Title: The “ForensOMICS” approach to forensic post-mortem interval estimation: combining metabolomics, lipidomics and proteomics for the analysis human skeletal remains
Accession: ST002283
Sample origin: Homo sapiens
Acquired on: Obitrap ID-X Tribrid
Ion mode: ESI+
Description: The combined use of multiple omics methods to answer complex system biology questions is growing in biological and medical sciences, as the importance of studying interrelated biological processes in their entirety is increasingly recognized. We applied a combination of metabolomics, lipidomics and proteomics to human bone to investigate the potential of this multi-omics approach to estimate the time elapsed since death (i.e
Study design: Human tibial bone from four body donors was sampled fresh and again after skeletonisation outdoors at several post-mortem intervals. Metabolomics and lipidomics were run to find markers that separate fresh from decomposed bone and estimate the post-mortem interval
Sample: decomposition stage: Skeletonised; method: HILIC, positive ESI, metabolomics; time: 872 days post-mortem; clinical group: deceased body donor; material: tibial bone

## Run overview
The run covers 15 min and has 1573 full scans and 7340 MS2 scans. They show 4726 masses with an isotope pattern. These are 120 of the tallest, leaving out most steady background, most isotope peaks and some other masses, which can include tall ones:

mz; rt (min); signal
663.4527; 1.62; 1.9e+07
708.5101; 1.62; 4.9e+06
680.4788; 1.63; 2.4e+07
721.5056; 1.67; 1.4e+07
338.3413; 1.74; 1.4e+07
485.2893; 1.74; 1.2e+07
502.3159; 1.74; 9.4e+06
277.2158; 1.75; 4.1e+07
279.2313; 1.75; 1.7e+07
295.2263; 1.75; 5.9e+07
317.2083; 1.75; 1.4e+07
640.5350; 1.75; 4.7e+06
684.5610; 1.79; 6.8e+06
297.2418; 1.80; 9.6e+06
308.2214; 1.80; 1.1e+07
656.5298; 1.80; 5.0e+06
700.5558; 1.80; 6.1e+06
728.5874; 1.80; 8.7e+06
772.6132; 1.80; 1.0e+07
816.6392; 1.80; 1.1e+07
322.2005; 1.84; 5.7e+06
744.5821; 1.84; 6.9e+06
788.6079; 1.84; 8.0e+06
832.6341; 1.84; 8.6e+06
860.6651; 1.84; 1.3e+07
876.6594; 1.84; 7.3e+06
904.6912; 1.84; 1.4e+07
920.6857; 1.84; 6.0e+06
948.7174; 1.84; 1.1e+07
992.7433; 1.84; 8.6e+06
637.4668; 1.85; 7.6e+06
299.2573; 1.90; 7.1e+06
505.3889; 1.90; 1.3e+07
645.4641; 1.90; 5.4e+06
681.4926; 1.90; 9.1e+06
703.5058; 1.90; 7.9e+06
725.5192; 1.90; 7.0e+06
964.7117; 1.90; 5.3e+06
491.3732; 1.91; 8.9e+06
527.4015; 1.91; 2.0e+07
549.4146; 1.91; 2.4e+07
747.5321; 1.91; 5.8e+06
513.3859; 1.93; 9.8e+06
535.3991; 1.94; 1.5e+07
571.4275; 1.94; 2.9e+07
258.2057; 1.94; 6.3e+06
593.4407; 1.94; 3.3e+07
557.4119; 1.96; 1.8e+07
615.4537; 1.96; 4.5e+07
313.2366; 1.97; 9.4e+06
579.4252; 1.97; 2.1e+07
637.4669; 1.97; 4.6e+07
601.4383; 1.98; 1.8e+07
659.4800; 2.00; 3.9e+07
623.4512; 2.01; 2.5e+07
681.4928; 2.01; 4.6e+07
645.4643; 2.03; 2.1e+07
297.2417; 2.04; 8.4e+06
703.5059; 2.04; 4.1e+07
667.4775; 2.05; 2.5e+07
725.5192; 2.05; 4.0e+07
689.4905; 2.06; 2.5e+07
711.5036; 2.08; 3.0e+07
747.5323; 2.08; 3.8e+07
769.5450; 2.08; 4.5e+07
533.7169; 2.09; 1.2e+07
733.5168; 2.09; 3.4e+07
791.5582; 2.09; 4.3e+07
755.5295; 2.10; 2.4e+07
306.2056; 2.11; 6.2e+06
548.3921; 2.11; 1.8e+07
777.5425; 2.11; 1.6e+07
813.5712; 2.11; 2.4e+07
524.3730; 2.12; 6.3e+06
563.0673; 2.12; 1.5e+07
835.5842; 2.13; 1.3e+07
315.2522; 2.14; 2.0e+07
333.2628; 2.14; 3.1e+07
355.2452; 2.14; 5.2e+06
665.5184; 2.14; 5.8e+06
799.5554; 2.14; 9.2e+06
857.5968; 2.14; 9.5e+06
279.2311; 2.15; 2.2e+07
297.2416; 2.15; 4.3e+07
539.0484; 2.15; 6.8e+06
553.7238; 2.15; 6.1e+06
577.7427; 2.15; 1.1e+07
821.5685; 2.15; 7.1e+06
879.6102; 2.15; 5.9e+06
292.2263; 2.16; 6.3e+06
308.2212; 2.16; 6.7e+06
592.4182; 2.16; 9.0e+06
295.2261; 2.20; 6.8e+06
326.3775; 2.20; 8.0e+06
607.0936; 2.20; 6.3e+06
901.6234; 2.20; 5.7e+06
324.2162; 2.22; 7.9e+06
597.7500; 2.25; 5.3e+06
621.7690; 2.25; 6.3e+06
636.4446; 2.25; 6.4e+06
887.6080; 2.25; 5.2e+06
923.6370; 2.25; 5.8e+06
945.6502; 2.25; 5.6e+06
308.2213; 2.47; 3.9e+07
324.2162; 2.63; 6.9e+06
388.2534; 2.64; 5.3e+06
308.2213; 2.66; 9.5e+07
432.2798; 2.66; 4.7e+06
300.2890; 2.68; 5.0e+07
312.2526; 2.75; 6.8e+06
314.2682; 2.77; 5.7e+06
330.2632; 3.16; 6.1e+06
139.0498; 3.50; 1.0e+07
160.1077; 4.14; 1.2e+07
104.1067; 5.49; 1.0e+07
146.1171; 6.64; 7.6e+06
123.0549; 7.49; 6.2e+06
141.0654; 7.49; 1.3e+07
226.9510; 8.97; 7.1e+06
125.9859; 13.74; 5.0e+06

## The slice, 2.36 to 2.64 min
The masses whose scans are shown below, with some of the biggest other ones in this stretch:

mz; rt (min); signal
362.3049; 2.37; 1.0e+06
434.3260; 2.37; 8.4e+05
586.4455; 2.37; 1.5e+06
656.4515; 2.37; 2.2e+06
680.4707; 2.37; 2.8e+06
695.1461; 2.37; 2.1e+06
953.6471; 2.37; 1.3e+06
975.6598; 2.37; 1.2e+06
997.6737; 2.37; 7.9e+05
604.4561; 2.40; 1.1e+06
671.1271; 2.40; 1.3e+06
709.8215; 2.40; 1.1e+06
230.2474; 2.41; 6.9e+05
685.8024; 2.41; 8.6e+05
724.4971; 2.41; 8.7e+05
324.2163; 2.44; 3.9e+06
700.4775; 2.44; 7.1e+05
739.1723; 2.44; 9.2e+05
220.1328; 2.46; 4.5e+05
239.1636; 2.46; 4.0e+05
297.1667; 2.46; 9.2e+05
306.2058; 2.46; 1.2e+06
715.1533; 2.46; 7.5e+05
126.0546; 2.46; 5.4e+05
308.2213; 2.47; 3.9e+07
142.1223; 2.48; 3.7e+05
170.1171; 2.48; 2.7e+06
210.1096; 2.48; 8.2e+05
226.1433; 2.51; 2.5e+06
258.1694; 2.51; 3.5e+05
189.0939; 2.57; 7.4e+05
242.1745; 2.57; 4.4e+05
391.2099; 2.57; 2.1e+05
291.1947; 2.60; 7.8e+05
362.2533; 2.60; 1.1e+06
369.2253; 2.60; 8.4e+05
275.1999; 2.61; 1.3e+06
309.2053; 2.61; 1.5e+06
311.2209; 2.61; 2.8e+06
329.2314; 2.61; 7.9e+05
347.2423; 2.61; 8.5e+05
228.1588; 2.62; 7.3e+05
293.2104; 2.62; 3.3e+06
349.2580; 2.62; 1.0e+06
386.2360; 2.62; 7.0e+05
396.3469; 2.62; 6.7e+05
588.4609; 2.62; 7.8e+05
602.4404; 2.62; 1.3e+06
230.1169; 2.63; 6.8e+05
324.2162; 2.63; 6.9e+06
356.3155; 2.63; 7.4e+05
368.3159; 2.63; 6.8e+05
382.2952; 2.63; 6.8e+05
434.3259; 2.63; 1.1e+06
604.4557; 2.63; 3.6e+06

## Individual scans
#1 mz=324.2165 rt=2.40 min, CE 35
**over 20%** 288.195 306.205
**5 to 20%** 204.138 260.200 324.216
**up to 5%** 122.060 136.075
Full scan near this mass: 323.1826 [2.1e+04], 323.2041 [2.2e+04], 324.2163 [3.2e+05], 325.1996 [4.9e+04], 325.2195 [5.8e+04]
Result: C18H30NO4+; most likely C18H29NO4 as [M+H]+. No structure assigned.

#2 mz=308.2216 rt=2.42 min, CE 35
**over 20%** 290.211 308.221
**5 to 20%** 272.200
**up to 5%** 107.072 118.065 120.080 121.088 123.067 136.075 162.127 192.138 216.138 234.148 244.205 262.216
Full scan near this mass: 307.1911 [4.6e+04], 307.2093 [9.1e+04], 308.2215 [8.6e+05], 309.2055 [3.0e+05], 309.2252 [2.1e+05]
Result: Ion formula C18H30NO3+; adduct and structure open.

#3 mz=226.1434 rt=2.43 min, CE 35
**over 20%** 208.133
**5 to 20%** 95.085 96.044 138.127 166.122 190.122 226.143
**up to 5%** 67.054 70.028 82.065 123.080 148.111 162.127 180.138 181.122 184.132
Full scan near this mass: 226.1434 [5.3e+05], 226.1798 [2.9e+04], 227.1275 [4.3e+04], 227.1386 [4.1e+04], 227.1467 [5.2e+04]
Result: Fragments: 208.133 C12H18NO2+, 190.122 C12H16NO+, 166.122 C10H16NO+, 138.127 C9H16N+, 96.044 C5H6NO+, 95.085 C7H11+. C12H20NO3+; most likely C12H19NO3 as [M+H]+. No structure assigned.

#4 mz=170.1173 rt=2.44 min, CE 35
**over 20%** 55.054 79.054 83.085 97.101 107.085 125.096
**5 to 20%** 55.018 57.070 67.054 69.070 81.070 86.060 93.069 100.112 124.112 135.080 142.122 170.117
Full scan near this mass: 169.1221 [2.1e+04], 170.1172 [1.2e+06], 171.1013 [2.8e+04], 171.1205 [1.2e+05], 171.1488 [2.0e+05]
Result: Assigned product ions: 125.096 C8H13O+, 107.085 C8H11+, 97.101 C7H13+, 83.085 C6H11+, 79.054 C6H7+, 55.054 C4H7+. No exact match. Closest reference: Azelaic acid, O=C(O)CCCCCCCC(=O)O ([M+H-H2O]+ 171.1016), shifted by -0.9840 (+HN -O). Ion formula C9H16NO2+. Probably O replaced by NH (such as acid to amide); the site is not known. The scaffold is a hypothesis.

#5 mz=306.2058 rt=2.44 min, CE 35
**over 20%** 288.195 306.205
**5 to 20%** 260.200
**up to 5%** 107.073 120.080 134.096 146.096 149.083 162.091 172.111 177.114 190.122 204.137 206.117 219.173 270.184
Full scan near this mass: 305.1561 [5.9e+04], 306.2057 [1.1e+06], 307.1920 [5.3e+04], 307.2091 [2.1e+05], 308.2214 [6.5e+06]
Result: Elutes with scan 1, and together they fit one molecule, C18H29NO4, as [M+H]+ there and [M+H-H2O]+ here. That would make the ion C18H28NO3+.

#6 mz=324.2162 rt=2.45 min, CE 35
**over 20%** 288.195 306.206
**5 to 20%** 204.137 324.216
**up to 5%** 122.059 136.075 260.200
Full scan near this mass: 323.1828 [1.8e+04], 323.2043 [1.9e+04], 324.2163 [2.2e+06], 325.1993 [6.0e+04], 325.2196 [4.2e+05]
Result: Assigned ions: 306.206 C18H28NO3+, 288.195 C18H26NO2+. C18H30NO4+; most likely C18H29NO4 as [M+H]+. No structure assigned.

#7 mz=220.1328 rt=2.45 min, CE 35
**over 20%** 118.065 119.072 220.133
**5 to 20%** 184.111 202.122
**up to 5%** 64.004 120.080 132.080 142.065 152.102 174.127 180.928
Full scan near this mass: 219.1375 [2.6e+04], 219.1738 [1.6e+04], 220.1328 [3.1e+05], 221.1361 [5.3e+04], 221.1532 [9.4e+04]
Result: C13H18NO2+; most likely C13H17NO2 as [M+H]+. No structure assigned. Class: Pyridines and derivatives.

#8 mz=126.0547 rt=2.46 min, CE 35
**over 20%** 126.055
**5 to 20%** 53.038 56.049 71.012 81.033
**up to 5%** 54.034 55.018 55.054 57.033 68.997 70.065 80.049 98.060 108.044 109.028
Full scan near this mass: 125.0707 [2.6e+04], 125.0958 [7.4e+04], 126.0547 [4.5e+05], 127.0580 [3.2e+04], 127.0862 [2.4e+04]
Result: C6H8NO2+; most likely C6H7NO2 as [M+H]+. No structure assigned.
Structure candidates for C6H7NO2 [M+H]+, most likely first: 0.06 2-methyl-4H-1,4-oxazepin-5-one, CC1=CNC(=O)C=CO1; 0.04 Cc1occc(=O)c1N (in silico); 0.03 Cc1c(N)occc1=O (in silico); 0.87 other

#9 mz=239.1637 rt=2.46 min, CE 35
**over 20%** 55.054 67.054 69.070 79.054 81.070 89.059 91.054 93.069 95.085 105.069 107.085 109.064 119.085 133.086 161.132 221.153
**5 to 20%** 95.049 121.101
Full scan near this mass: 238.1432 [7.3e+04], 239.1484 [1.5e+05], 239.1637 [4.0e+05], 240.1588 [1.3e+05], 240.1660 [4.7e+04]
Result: Ion formula C14H23O3+; adduct and structure open.

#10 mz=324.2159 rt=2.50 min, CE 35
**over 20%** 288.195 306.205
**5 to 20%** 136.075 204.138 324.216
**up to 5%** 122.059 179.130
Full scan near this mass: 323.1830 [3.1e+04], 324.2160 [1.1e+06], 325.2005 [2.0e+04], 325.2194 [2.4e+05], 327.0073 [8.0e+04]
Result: Fragment formulas: 306.205 C18H28NO3+, 288.195 C18H26NO2+, 204.138 C13H18NO+, 136.075 C8H10NO+. C18H30NO4+; most likely C18H29NO4 as [M+H]+. No structure assigned.

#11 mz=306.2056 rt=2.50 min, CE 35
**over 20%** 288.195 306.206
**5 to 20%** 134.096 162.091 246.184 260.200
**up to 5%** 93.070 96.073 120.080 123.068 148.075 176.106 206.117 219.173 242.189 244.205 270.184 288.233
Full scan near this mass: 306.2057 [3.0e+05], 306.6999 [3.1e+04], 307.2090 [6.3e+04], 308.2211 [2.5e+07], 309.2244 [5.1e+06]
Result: Appears at about the same time as scan 1, and the two masses fit one molecule, C18H29NO4, as [M+H]+ there and [M+H-H2O]+ here. That would make the ion C18H28NO3+.

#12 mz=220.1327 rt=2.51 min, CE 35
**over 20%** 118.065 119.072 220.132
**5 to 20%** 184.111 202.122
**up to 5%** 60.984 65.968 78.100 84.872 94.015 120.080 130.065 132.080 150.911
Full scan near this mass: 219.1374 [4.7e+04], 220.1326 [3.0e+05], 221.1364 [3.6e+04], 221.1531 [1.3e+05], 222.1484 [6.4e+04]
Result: C13H18NO2+; most likely C13H17NO2 as [M+H]+. No structure assigned.

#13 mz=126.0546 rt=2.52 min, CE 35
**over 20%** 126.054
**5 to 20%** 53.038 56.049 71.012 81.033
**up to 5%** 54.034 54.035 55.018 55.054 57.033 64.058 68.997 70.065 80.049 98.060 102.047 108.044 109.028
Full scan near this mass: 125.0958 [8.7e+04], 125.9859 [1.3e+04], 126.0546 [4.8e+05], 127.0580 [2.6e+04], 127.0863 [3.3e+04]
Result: C6H8NO2+; most likely C6H7NO2 as [M+H]+. No structure assigned.
Structure candidates for C6H7NO2 [M+H]+, most likely first: 0.06 2-methyl-4H-1,4-oxazepin-5-one, CC1=CNC(=O)C=CO1; 0.04 Cc1occc(=O)c1N (in silico); 0.03 Cc1c(N)occc1=O (in silico); 0.87 other

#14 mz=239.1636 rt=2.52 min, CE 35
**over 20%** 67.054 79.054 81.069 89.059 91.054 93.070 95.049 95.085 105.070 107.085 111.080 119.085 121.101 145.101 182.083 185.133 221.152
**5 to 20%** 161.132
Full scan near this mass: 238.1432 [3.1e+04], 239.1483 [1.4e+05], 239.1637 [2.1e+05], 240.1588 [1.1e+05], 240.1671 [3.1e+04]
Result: Ion formula C14H23O3+; adduct and structure open.

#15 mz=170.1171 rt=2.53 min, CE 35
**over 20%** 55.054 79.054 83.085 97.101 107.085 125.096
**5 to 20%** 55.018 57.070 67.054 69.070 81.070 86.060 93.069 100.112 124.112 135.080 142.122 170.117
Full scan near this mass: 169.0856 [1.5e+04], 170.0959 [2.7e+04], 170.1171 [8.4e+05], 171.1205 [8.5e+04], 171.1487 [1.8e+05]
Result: Fragments: 125.096 C8H13O+, 107.085 C8H11+, 97.101 C7H13+, 83.085 C6H11+, 79.054 C6H7+, 55.054 C4H7+. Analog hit: Azelaic acid | O=C(O)CCCCCCCC(=O)O | [M+H-H2O]+ | delta -0.9840 | +HN -O. Ion formula C9H16NO2+. Likely change: O replaced by NH (such as acid to amide). Treat the relationship as a lead only.

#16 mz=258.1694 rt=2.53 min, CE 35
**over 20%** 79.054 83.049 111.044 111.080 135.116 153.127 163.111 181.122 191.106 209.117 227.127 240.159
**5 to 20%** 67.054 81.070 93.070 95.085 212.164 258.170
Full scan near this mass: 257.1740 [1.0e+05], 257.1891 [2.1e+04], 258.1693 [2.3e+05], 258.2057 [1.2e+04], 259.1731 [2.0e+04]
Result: C13H24NO4+; most likely C13H23NO4 as [M+H]+. No structure assigned.

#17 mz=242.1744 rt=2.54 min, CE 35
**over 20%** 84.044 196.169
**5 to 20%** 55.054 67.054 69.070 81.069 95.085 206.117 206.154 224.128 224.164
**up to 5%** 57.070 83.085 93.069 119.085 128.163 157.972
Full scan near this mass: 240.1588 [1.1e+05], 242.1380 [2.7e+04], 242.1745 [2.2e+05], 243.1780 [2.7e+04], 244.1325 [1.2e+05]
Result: Ion formula C13H24NO3+; adduct and structure open.

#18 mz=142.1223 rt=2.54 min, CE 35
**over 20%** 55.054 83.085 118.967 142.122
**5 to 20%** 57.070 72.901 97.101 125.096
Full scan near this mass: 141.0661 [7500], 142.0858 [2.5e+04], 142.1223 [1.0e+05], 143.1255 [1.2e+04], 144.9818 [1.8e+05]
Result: Ion formula C8H16NO+; adduct and structure open.

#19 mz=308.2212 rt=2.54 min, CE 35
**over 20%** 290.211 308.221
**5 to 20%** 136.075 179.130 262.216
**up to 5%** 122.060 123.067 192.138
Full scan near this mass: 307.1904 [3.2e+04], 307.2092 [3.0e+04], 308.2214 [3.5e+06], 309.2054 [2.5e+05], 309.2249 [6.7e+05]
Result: Ion formula C18H30NO3+; adduct and structure open. Class: Pyridines and derivatives.

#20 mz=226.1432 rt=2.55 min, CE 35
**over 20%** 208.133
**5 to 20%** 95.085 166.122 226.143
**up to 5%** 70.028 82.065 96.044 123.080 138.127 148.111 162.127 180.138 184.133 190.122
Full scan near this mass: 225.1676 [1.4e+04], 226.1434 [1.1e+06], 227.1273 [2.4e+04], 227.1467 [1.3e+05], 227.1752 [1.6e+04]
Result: Assigned ions: 208.133 C12H18NO2+, 166.122 C10H16NO+, 95.085 C7H11+, 70.028 C3H4NO+. C12H20NO3+; most likely C12H19NO3 as [M+H]+. No structure assigned.

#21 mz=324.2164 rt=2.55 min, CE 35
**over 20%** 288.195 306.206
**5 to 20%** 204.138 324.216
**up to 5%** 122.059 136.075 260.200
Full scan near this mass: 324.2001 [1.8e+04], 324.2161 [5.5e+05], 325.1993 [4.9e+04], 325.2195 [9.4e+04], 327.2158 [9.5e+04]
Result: C18H30NO4+; most likely C18H29NO4 as [M+H]+. No structure assigned.

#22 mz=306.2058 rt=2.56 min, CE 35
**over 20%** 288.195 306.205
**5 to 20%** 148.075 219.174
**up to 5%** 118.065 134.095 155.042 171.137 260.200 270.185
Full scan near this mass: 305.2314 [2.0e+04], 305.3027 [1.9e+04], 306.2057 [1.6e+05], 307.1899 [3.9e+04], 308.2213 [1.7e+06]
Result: Appears at about the same time as scan 1, and the two masses fit one molecule, C18H29NO4, as [M+H]+ there and [M+H-H2O]+ here. So this ion is probably C18H28NO3+.

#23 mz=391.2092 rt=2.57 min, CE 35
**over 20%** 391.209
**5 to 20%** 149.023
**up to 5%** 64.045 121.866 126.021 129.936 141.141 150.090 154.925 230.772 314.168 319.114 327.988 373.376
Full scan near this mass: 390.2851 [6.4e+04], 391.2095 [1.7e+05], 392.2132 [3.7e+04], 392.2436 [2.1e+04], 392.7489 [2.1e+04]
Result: Tentative composition C20H32NaO6+. Another ion of the same compound would help confirm this.

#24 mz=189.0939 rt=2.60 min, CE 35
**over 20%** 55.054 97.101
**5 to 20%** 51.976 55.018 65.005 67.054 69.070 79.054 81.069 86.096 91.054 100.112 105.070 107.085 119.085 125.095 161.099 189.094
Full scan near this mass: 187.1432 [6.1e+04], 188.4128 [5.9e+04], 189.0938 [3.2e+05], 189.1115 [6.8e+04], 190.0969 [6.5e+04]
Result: Assigned product ions: 125.095 C8H13O+, 97.101 C7H13+, 55.054 C4H7+, 55.018 C3H3O+. Ion formula C9H17O2S+; adduct and structure open.
Structure candidates for C9H18O3S [M+H-H2O]+, most likely first: 0.22 C[S+]([O-])CCCCCCCC(=O)O (in silico); 0.78 other

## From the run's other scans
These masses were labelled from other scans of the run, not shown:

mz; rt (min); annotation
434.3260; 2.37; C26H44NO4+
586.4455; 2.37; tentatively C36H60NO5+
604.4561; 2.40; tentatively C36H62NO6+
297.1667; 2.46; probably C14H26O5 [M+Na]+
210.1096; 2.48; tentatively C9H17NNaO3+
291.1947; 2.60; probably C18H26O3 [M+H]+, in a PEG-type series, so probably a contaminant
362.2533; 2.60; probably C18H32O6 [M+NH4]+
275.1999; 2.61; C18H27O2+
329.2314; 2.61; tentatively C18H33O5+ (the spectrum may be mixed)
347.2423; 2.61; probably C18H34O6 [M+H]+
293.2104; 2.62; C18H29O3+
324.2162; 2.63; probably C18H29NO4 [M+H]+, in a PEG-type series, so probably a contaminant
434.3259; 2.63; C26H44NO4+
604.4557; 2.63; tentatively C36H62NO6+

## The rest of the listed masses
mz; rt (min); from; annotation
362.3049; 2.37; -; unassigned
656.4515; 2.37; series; likely a PEG-type polymer or detergent, in a series with steps of C2H4O
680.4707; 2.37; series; likely a PEG-type polymer or detergent, in a series with steps of C2H4O
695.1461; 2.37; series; likely a PEG-type polymer or detergent, in a series with steps of C2H4O
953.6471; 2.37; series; likely a PEG-type polymer or detergent, in a series with steps of C2H4O
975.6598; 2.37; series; likely a PEG-type polymer or detergent, in a series with steps of C2H4O
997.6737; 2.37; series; likely a PEG-type polymer or detergent, in a series with steps of C2H4O
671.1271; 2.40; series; likely a PEG-type polymer or detergent, in a series with steps of C2H4O
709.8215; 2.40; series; likely a PEG-type polymer or detergent, in a series with steps of C2H4O
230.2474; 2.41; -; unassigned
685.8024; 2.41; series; likely a PEG-type polymer or detergent, in a series with steps of C2H4O
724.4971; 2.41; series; likely a PEG-type polymer or detergent, in a series with steps of C2H4O
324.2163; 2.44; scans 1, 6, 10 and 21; probably C18H29NO4 [M+H]+, in a PEG-type series, so probably a contaminant
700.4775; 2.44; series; likely a PEG-type polymer or detergent, in a series with steps of C2H4O
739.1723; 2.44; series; likely a PEG-type polymer or detergent, in a series with steps of C2H4O
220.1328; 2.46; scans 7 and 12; probably C13H17NO2 [M+H]+
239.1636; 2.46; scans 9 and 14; C14H23O3+, in a PEG-type series, so probably a contaminant
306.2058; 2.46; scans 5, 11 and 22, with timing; probably [M+H-H2O]+ of the molecule that gives 324.2163 (C18H29NO4), in a PEG-type series, so probably a contaminant
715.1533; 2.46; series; likely a PEG-type polymer or detergent, in a series with steps of C2H4O
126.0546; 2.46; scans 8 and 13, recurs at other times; probably C6H7NO2 [M+H]+ (perhaps background, or a peak's tail)
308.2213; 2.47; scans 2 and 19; C18H30NO3+
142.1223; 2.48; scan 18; C8H16NO+
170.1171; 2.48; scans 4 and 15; C9H16NO2+
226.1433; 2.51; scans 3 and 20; probably C12H19NO3 [M+H]+
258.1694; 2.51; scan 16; probably C13H23NO4 [M+H]+
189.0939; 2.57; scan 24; C9H17O2S+
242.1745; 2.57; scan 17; C13H24NO3+, in a PEG-type series, so probably a contaminant
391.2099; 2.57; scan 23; tentatively C20H32NaO6+
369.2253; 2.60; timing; probably [M+Na]+ of the molecule that gives 347.2423 (C18H34O6)
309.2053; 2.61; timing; probably [M+H-2H2O]+ of the molecule that gives 362.2533 (C18H32O6)
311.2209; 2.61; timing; probably [M+H-2H2O]+ of the molecule that gives 347.2423 (C18H34O6)
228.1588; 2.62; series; likely a PEG-type polymer or detergent, in a series with steps of C2H4O
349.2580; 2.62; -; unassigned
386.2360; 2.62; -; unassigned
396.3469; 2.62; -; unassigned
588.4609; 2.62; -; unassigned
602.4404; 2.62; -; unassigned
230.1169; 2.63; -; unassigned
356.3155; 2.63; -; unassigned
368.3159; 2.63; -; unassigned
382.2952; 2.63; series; likely a PEG-type polymer or detergent, in a series with steps of C2H4O

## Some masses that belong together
- At 2.44 min, 2 masses probably come from one molecule, C18H29NO4, in a PEG-type series, so probably a contaminant: 324.2163 [M+H]+ and 306.2058 [M+H-H2O]+.
- At 2.60 min, 2 masses probably come from one molecule, C18H32O6: 362.2533 [M+NH4]+ and 309.2053 [M+H-2H2O]+.
- At 2.61 min, 3 masses probably come from one molecule, C18H34O6: 347.2423 [M+H]+, 369.2253 [M+Na]+ and 311.2209 [M+H-2H2O]+.